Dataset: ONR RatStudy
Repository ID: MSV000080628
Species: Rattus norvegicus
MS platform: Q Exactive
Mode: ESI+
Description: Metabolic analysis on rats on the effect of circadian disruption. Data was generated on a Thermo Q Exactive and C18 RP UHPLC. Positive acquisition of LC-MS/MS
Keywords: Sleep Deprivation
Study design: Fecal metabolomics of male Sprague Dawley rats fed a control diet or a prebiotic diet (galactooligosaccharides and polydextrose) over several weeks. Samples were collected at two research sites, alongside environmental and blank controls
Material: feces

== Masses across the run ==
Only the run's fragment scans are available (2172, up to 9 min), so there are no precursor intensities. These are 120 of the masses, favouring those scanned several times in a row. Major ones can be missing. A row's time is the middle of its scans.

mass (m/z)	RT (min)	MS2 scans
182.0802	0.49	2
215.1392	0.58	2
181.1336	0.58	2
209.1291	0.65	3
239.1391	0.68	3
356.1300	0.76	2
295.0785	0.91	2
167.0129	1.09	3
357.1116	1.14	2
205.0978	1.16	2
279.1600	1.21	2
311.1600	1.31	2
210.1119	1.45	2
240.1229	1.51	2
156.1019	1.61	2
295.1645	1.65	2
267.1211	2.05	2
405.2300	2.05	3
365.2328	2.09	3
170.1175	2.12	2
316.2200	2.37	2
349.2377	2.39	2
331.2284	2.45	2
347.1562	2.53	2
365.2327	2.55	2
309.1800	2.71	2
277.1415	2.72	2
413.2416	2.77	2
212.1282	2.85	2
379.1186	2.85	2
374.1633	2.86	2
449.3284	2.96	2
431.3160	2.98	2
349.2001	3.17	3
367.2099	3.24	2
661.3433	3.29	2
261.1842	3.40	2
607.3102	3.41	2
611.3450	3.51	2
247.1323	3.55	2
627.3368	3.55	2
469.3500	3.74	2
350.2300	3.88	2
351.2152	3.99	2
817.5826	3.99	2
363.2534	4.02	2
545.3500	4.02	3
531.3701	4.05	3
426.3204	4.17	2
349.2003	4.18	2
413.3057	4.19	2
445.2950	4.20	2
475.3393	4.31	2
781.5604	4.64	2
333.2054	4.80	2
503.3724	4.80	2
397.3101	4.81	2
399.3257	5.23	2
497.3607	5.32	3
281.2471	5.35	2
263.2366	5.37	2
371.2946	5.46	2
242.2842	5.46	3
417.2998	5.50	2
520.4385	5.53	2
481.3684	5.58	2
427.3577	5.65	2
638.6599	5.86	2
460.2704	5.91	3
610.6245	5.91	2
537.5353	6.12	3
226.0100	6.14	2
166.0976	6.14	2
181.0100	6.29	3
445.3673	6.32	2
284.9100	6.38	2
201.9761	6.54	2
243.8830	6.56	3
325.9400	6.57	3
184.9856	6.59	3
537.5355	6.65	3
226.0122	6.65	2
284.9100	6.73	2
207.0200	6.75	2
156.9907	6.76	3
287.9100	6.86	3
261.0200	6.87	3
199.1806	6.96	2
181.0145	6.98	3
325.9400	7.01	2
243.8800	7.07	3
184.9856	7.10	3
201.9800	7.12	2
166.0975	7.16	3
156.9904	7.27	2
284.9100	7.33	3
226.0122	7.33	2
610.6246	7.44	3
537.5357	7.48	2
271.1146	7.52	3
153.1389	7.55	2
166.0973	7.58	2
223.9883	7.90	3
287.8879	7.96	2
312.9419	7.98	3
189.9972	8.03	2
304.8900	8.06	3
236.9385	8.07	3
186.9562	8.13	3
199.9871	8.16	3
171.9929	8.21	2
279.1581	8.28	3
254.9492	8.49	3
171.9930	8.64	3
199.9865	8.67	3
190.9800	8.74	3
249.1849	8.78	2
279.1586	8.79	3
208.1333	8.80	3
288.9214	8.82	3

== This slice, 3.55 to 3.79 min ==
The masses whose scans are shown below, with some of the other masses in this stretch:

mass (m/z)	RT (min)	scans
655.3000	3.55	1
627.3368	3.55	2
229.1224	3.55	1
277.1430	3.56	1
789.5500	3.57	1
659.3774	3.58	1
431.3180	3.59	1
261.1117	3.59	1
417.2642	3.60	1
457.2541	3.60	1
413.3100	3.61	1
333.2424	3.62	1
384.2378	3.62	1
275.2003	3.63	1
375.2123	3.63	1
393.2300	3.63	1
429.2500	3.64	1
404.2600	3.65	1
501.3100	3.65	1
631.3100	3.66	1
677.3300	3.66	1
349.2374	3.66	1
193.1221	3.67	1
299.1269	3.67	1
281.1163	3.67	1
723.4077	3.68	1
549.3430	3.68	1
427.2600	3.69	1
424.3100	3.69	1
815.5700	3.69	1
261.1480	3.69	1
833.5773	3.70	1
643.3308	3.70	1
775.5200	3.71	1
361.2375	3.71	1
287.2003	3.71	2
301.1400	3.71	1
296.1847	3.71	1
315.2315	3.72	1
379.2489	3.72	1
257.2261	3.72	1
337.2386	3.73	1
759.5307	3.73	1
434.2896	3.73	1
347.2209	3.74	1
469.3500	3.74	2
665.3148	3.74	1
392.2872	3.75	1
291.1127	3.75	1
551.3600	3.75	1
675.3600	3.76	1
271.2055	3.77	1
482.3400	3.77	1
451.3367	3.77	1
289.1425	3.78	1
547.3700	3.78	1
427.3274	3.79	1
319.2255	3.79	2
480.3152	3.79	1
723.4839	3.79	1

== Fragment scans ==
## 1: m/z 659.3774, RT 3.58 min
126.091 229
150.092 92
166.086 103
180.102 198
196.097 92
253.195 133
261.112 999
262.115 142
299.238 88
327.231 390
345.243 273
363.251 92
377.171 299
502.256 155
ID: Unknown.

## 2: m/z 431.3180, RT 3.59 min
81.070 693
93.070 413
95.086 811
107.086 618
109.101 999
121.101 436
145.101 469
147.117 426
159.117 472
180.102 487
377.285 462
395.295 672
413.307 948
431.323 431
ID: Composition C27H43O4+; not identified further. Likely class: Steroids and steroid derivatives. This scan alone may not settle the call.
Assigned peaks: 81.070 C6H9+ | 93.070 C7H9+ | 95.086 C7H11+ | 107.086 C8H11+ | 109.101 C8H13+ | 145.101 C11H13+ | 147.117 C11H15+ | 159.117 C12H15+ | 377.285 C27H37O+ | 395.295 C27H39O2+ | 413.307 C27H41O3+

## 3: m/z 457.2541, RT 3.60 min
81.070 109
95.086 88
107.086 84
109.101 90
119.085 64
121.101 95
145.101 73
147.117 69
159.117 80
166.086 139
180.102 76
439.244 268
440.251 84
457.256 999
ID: Likely formula C25H38O6 ([M+Na]+, ion C25H38NaO6+). This scan alone may not settle the call.
Assigned peaks: 81.070 C6H9+ | 95.086 C7H11+ | 107.086 C8H11+ | 109.101 C8H13+ | 119.085 C9H11+ | 145.101 C11H13+ | 147.117 C11H15+ | 159.117 C12H15+ | 439.244 C25H36NaO5+ | 440.251 C25H37NaO5+• | 457.256 C25H38NaO6+ (precursor)

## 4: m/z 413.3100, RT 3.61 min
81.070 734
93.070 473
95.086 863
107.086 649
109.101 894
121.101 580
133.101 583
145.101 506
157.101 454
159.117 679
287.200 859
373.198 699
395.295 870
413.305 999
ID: By mass alone: 159.117 C12H15+, 157.101 C12H13+, 145.101 C11H13+, 133.101 C10H13+, 109.101 C8H13+, 107.086 C8H11+, 95.086 C7H11+, 93.070 C7H9+, 81.070 C6H9+.

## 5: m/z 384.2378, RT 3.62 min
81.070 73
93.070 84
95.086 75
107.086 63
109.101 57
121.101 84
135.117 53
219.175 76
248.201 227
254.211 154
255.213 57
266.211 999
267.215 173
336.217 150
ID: Tentative composition C20H34NO6+.
Assigned peaks: 81.070 C6H9+ | 93.070 C7H9+ | 95.086 C7H11+ | 107.086 C8H11+ | 109.101 C8H13+ | 135.117 C10H15+ | 219.175 C15H23O+ | 248.201 C16H26NO+ | 254.211 C15H28NO2+ | 266.211 C16H28NO2+ | 336.217 C19H30NO4+

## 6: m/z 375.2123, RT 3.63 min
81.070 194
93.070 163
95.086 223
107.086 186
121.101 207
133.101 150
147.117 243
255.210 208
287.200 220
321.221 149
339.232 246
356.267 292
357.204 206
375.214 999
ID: Tentative composition C20H32NaO5+.
Assigned peaks: 81.070 C6H9+ | 93.070 C7H9+ | 95.086 C7H11+ | 107.086 C8H11+ | 133.101 C10H13+ | 147.117 C11H15+ | 357.204 C20H30NaO4+ | 375.214 C20H32NaO5+ (precursor)

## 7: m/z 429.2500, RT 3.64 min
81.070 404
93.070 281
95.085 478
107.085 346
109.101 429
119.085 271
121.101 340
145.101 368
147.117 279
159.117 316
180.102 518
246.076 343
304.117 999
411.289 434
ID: By mass alone: 159.117 C12H15+, 147.117 C11H15+, 145.101 C11H13+, 119.085 C9H11+, 109.101 C8H13+, 107.085 C8H11+, 95.085 C7H11+, 93.070 C7H9+, 81.070 C6H9+. Ranked ion formulas (unconfirmed): C23H33N4O4+, score 0.08.

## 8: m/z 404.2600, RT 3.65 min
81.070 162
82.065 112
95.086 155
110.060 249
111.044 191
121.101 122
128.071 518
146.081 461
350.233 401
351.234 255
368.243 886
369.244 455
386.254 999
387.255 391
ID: By mass alone: 146.081 C6H12NO3+, 95.086 C7H11+, 82.065 C5H8N+, 81.070 C6H9+.

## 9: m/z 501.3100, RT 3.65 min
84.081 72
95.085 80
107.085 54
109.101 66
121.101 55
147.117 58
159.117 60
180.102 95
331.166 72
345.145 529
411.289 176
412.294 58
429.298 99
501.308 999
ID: By mass alone: 159.117 C12H15+, 147.117 C11H15+, 109.101 C8H13+, 107.085 C8H11+, 95.085 C7H11+, 84.081 C5H10N+.

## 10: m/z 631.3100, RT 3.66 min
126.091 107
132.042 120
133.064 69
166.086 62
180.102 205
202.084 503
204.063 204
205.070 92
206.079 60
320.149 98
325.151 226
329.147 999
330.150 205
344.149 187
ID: Tentative composition C33H44N4NaO7+.
Ranked candidates for C33H44N4O7 [M+Na]+: 0.25 CCC1=C(C)C(Cc2[nH]c(Cc3[nH]c(CC4NC(=O)C(C)=C4CCO)c(C)c3CCC(=O)O)c(CCC(=O)O)c2C)NC1=O | 0.75 something else
Assigned peaks: 126.091 C7H12NO+ | 132.042 C6H7NNaO+ | 133.064 C9H9O+ | 166.086 C9H12NO2+ | 180.102 C10H14NO2+ | 204.063 C9H11NNaO3+

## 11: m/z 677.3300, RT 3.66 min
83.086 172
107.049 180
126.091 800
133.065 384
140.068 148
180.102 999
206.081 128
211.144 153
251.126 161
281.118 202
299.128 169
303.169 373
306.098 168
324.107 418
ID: By mass alone: 83.086 C6H11+.

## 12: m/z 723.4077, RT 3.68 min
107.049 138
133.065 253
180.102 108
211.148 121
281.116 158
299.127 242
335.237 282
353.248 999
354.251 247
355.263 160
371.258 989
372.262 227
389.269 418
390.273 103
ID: No confident match or formula.

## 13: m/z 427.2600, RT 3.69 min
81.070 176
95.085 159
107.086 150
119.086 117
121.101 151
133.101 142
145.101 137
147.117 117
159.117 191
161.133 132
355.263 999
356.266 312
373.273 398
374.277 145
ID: By mass alone: 161.133 C12H17+, 159.117 C12H15+, 147.117 C11H15+, 145.101 C11H13+, 133.101 C10H13+, 119.086 C9H11+, 107.086 C8H11+, 95.085 C7H11+, 81.070 C6H9+.

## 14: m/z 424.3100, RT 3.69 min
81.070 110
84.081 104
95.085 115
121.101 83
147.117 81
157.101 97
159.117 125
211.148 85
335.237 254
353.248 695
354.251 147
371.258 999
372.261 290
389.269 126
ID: By mass alone: 159.117 C12H15+, 157.101 C12H13+, 147.117 C11H15+, 95.085 C7H11+, 84.081 C5H10N+, 81.070 C6H9+.

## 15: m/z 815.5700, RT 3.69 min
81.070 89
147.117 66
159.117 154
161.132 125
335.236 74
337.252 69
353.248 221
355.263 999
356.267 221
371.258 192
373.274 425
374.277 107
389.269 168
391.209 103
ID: By mass alone: 161.132 C12H17+, 159.117 C12H15+, 147.117 C11H15+, 81.070 C6H9+.

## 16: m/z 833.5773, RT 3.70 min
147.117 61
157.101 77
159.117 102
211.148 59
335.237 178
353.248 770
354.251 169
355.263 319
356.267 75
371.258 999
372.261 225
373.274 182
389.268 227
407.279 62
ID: By mass alone: 159.117 C12H15+, 157.101 C12H13+, 147.117 C11H15+.

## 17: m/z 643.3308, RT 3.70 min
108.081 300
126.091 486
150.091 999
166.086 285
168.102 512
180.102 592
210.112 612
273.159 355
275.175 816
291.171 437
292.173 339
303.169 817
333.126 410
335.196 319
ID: By mass alone: 108.081 C7H10N+.

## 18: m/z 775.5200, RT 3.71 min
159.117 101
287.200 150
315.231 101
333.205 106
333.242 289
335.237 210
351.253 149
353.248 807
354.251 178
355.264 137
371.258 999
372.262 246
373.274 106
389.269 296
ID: By mass alone: 159.117 C12H15+.

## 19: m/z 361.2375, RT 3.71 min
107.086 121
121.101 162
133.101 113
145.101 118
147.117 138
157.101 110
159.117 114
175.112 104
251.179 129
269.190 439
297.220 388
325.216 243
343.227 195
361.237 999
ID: Composition C22H33O4+; not identified further. Likely class: Steroids and steroid derivatives.
Assigned peaks: 107.086 C8H11+ | 133.101 C10H13+ | 145.101 C11H13+ | 147.117 C11H15+ | 157.101 C12H13+ | 159.117 C12H15+ | 175.112 C12H15O+ | 251.179 C19H23+ | 269.190 C19H25O+ | 297.220 C21H29O+ | 325.216 C22H29O2+ | 343.227 C22H31O3+ | 361.237 C22H33O4+ (precursor)

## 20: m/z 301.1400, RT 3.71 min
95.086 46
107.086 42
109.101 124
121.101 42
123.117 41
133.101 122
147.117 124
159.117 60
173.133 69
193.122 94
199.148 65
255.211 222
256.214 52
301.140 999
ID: Likely formula C16H22O4 ([M+Na]+, ion C16H22NaO4+).
Assigned peaks: 95.086 C7H11+ | 107.086 C8H11+ | 109.101 C8H13+ | 123.117 C9H15+ | 133.101 C10H13+ | 147.117 C11H15+ | 159.117 C12H15+ | 173.133 C13H17+ | 193.122 C12H17O2+ | 199.148 C15H19+ | 301.140 C16H22NaO4+ (precursor)

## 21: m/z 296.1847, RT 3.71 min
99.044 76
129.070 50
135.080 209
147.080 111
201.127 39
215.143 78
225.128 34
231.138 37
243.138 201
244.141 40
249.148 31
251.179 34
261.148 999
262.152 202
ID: Appears at about the same time as scan 20, and the two masses fit one molecule, C16H22O4, as [M+Na]+ there and [M+NH4]+ here. So this ion is probably C16H26NO4+.
Assigned peaks: 99.044 C5H7O2+ | 129.070 C10H9+ | 135.080 C9H11O+ | 147.080 C10H11O+ | 215.143 C15H19O+ | 243.138 C16H19O2+ | 261.148 C16H21O3+

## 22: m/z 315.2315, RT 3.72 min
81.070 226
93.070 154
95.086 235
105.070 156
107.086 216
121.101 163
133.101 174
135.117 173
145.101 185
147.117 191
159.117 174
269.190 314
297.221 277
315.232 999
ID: [M+H-H2O]+ of C21H32O3; best candidate, uncertain: Alfaxalone, CC(=O)C1CCC2C3CCC4CC(O)CCC4(C)C3C(=O)CC12C.
Ranked candidates: 0.51 Alfaxalone, CC(=O)C1CCC2C3CCC4CC(O)CCC4(C)C3C(=O)CC12C as [M+H-H2O]+ | 0.10 16-Dehydropregnenolone, CC(=O)C1=CCC2C3CC=C4CC(O)CCC4(C)C3CCC12C as [M+H]+ | 0.09 CC(=O)C1=CC(O)C2C3CCC4CC(O)CCC4(C)C3CCC12C as [M+H-H2O]+ | 0.07 CC(=O)C12OC1CC1C3CCC4CC(O)CCC4(C)C3CCC12C as [M+H-H2O]+ | 0.23 something else
Assigned peaks: 81.070 C6H9+ | 93.070 C7H9+ | 95.086 C7H11+ | 105.070 C8H9+ | 107.086 C8H11+ | 133.101 C10H13+ | 135.117 C10H15+ | 145.101 C11H13+ | 147.117 C11H15+ | 159.117 C12H15+ | 269.190 C19H25O+ | 297.221 C21H29O+ | 315.232 C21H31O2+ (precursor)

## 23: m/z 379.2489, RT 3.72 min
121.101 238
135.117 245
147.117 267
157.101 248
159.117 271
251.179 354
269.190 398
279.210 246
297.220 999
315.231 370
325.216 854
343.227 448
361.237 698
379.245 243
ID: Composition C22H35O5+; not identified further.
Assigned peaks: 135.117 C10H15+ | 147.117 C11H15+ | 157.101 C12H13+ | 159.117 C12H15+ | 251.179 C19H23+ | 269.190 C19H25O+ | 279.210 C21H27+ | 297.220 C21H29O+ | 315.231 C21H31O2+ | 325.216 C22H29O2+ | 343.227 C22H31O3+ | 361.237 C22H33O4+ | 379.245 C22H35O5+ (precursor)

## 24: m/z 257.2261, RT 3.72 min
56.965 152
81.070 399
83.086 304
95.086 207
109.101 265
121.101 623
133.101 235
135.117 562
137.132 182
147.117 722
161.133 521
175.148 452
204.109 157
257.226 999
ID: Composition C19H29+; not identified further.
Ranked candidates: 0.15 Androstane-3,17-diol, CC12CCC3C(CCC4CC(O)CCC43C)C1CCC2O as [M+H-2H2O]+ | 0.09 CC12CCCC1C1CC=C3CC(O)CCC3(C)C1CC2 as [M+H-H2O]+ | 0.09 CC12CCCC=C1CCC1C2CCC2(C)C(O)CCC12 as [M+H-H2O]+ | 0.67 something else
Assigned peaks: 81.070 C6H9+ | 83.086 C6H11+ | 95.086 C7H11+ | 109.101 C8H13+ | 133.101 C10H13+ | 135.117 C10H15+ | 137.132 C10H17+ | 147.117 C11H15+ | 161.133 C12H17+ | 175.148 C13H19+ | 257.226 C19H29+ (precursor)

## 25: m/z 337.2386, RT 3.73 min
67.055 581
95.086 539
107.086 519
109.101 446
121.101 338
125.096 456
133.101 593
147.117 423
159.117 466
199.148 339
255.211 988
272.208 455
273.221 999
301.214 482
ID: Composition C20H33O4+; not identified further.
Assigned peaks: 67.055 C5H7+ | 95.086 C7H11+ | 107.086 C8H11+ | 109.101 C8H13+ | 125.096 C8H13O+ | 133.101 C10H13+ | 147.117 C11H15+ | 159.117 C12H15+ | 255.211 C19H27+ | 273.221 C19H29O+ | 301.214 C20H29O2+

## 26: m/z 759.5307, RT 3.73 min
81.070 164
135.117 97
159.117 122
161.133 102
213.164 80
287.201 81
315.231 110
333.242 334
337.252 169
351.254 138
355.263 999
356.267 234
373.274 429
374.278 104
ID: By mass alone: 161.133 C12H17+, 159.117 C12H15+, 135.117 C10H15+, 81.070 C6H9+.

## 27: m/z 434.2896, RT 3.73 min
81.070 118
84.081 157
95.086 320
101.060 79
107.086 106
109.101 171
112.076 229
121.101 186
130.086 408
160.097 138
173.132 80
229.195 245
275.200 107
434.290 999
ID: Composition C25H40NO5+; not identified further.
Assigned peaks: 81.070 C6H9+ | 84.081 C5H10N+ | 95.086 C7H11+ | 101.060 C5H9O2+ | 107.086 C8H11+ | 109.101 C8H13+ | 112.076 C6H10NO+ | 130.086 C6H12NO2+ | 160.097 C7H14NO3+ | 173.132 C13H17+ | 229.195 C17H25+ | 275.200 C18H27O2+ | 434.290 C25H40NO5+ (precursor)

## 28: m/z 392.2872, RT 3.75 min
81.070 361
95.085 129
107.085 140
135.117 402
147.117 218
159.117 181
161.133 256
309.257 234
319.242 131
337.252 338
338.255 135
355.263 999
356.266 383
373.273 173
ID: Likely formula C24H38O4 ([M+H]+, ion C24H39O4+). Likely class: Steroids and steroid derivatives. The selected precursor is its M+1 isotope peak.

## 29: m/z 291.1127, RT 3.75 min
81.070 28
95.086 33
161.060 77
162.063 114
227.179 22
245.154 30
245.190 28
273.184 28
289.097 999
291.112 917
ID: Ranked ion formulas (unconfirmed): C18H15N2O2+, score 0.32.

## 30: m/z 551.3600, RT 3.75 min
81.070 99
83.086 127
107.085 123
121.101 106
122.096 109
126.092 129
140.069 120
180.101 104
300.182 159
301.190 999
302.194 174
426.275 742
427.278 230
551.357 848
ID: By mass alone: 122.096 C8H12N+, 107.085 C8H11+, 83.086 C6H11+, 81.070 C6H9+.

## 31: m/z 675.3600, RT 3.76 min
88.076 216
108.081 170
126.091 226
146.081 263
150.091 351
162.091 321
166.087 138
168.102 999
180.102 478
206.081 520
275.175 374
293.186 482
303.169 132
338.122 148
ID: By mass alone: 146.081 C6H12NO3+, 108.081 C7H10N+, 88.076 C4H10NO+.

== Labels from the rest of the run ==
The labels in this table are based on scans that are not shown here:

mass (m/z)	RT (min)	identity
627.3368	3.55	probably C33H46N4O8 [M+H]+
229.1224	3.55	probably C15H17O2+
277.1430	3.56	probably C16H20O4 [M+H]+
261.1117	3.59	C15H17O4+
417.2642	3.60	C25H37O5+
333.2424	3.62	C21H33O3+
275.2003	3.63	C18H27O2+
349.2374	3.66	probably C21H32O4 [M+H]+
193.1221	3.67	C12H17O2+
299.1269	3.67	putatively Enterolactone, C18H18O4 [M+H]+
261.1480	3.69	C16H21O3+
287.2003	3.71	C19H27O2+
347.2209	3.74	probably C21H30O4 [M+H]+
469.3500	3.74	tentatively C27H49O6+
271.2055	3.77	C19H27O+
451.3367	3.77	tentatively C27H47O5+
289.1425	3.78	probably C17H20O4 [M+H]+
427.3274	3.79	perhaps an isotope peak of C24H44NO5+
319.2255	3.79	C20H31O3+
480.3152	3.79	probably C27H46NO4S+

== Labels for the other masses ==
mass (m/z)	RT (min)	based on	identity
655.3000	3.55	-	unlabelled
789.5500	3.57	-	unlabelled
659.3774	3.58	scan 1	unlabelled
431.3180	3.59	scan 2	probably C27H43O4+
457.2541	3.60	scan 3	probably C25H38O6 [M+Na]+
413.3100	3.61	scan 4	unlabelled
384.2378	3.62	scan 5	tentatively C20H34NO6+
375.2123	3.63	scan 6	tentatively C20H32NaO5+
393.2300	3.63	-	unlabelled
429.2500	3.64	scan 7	unlabelled
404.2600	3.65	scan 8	unlabelled
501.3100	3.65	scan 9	unlabelled
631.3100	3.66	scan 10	tentatively C33H44N4NaO7+
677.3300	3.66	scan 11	unlabelled
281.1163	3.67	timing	probably [M+H-H2O]+ of the molecule that gives 299.1269 (putatively Enterolactone)
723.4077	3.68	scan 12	unlabelled
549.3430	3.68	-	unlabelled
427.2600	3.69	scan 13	unlabelled
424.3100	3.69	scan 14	unlabelled
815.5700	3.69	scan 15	unlabelled
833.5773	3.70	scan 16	unlabelled
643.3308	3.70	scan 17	unlabelled
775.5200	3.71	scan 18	unlabelled
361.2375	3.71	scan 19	C22H33O4+
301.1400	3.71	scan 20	probably C16H22O4 [M+Na]+
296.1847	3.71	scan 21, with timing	probably [M+NH4]+ of the molecule that gives 301.1400 (C16H22O4)
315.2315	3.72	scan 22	tentatively Alfaxalone, C21H32O3 [M+H-H2O]+
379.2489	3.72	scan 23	C22H35O5+
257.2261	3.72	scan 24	C19H29+
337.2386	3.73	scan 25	C20H33O4+
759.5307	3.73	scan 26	unlabelled
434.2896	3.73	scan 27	C25H40NO5+
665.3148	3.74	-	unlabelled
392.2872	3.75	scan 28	perhaps an isotope peak of C24H39O4+
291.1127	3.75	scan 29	unlabelled
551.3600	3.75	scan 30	unlabelled
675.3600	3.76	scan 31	unlabelled
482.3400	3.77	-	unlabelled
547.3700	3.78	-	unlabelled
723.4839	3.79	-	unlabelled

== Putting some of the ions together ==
- At 3.67 min, 2 masses probably come from one molecule, putatively Enterolactone (C18H18O4): 299.1269 [M+H]+ and 281.1163 [M+H-H2O]+.
- At 3.71 min, 2 masses probably come from one molecule, C16H22O4: 301.1400 [M+Na]+ and 296.1847 [M+NH4]+.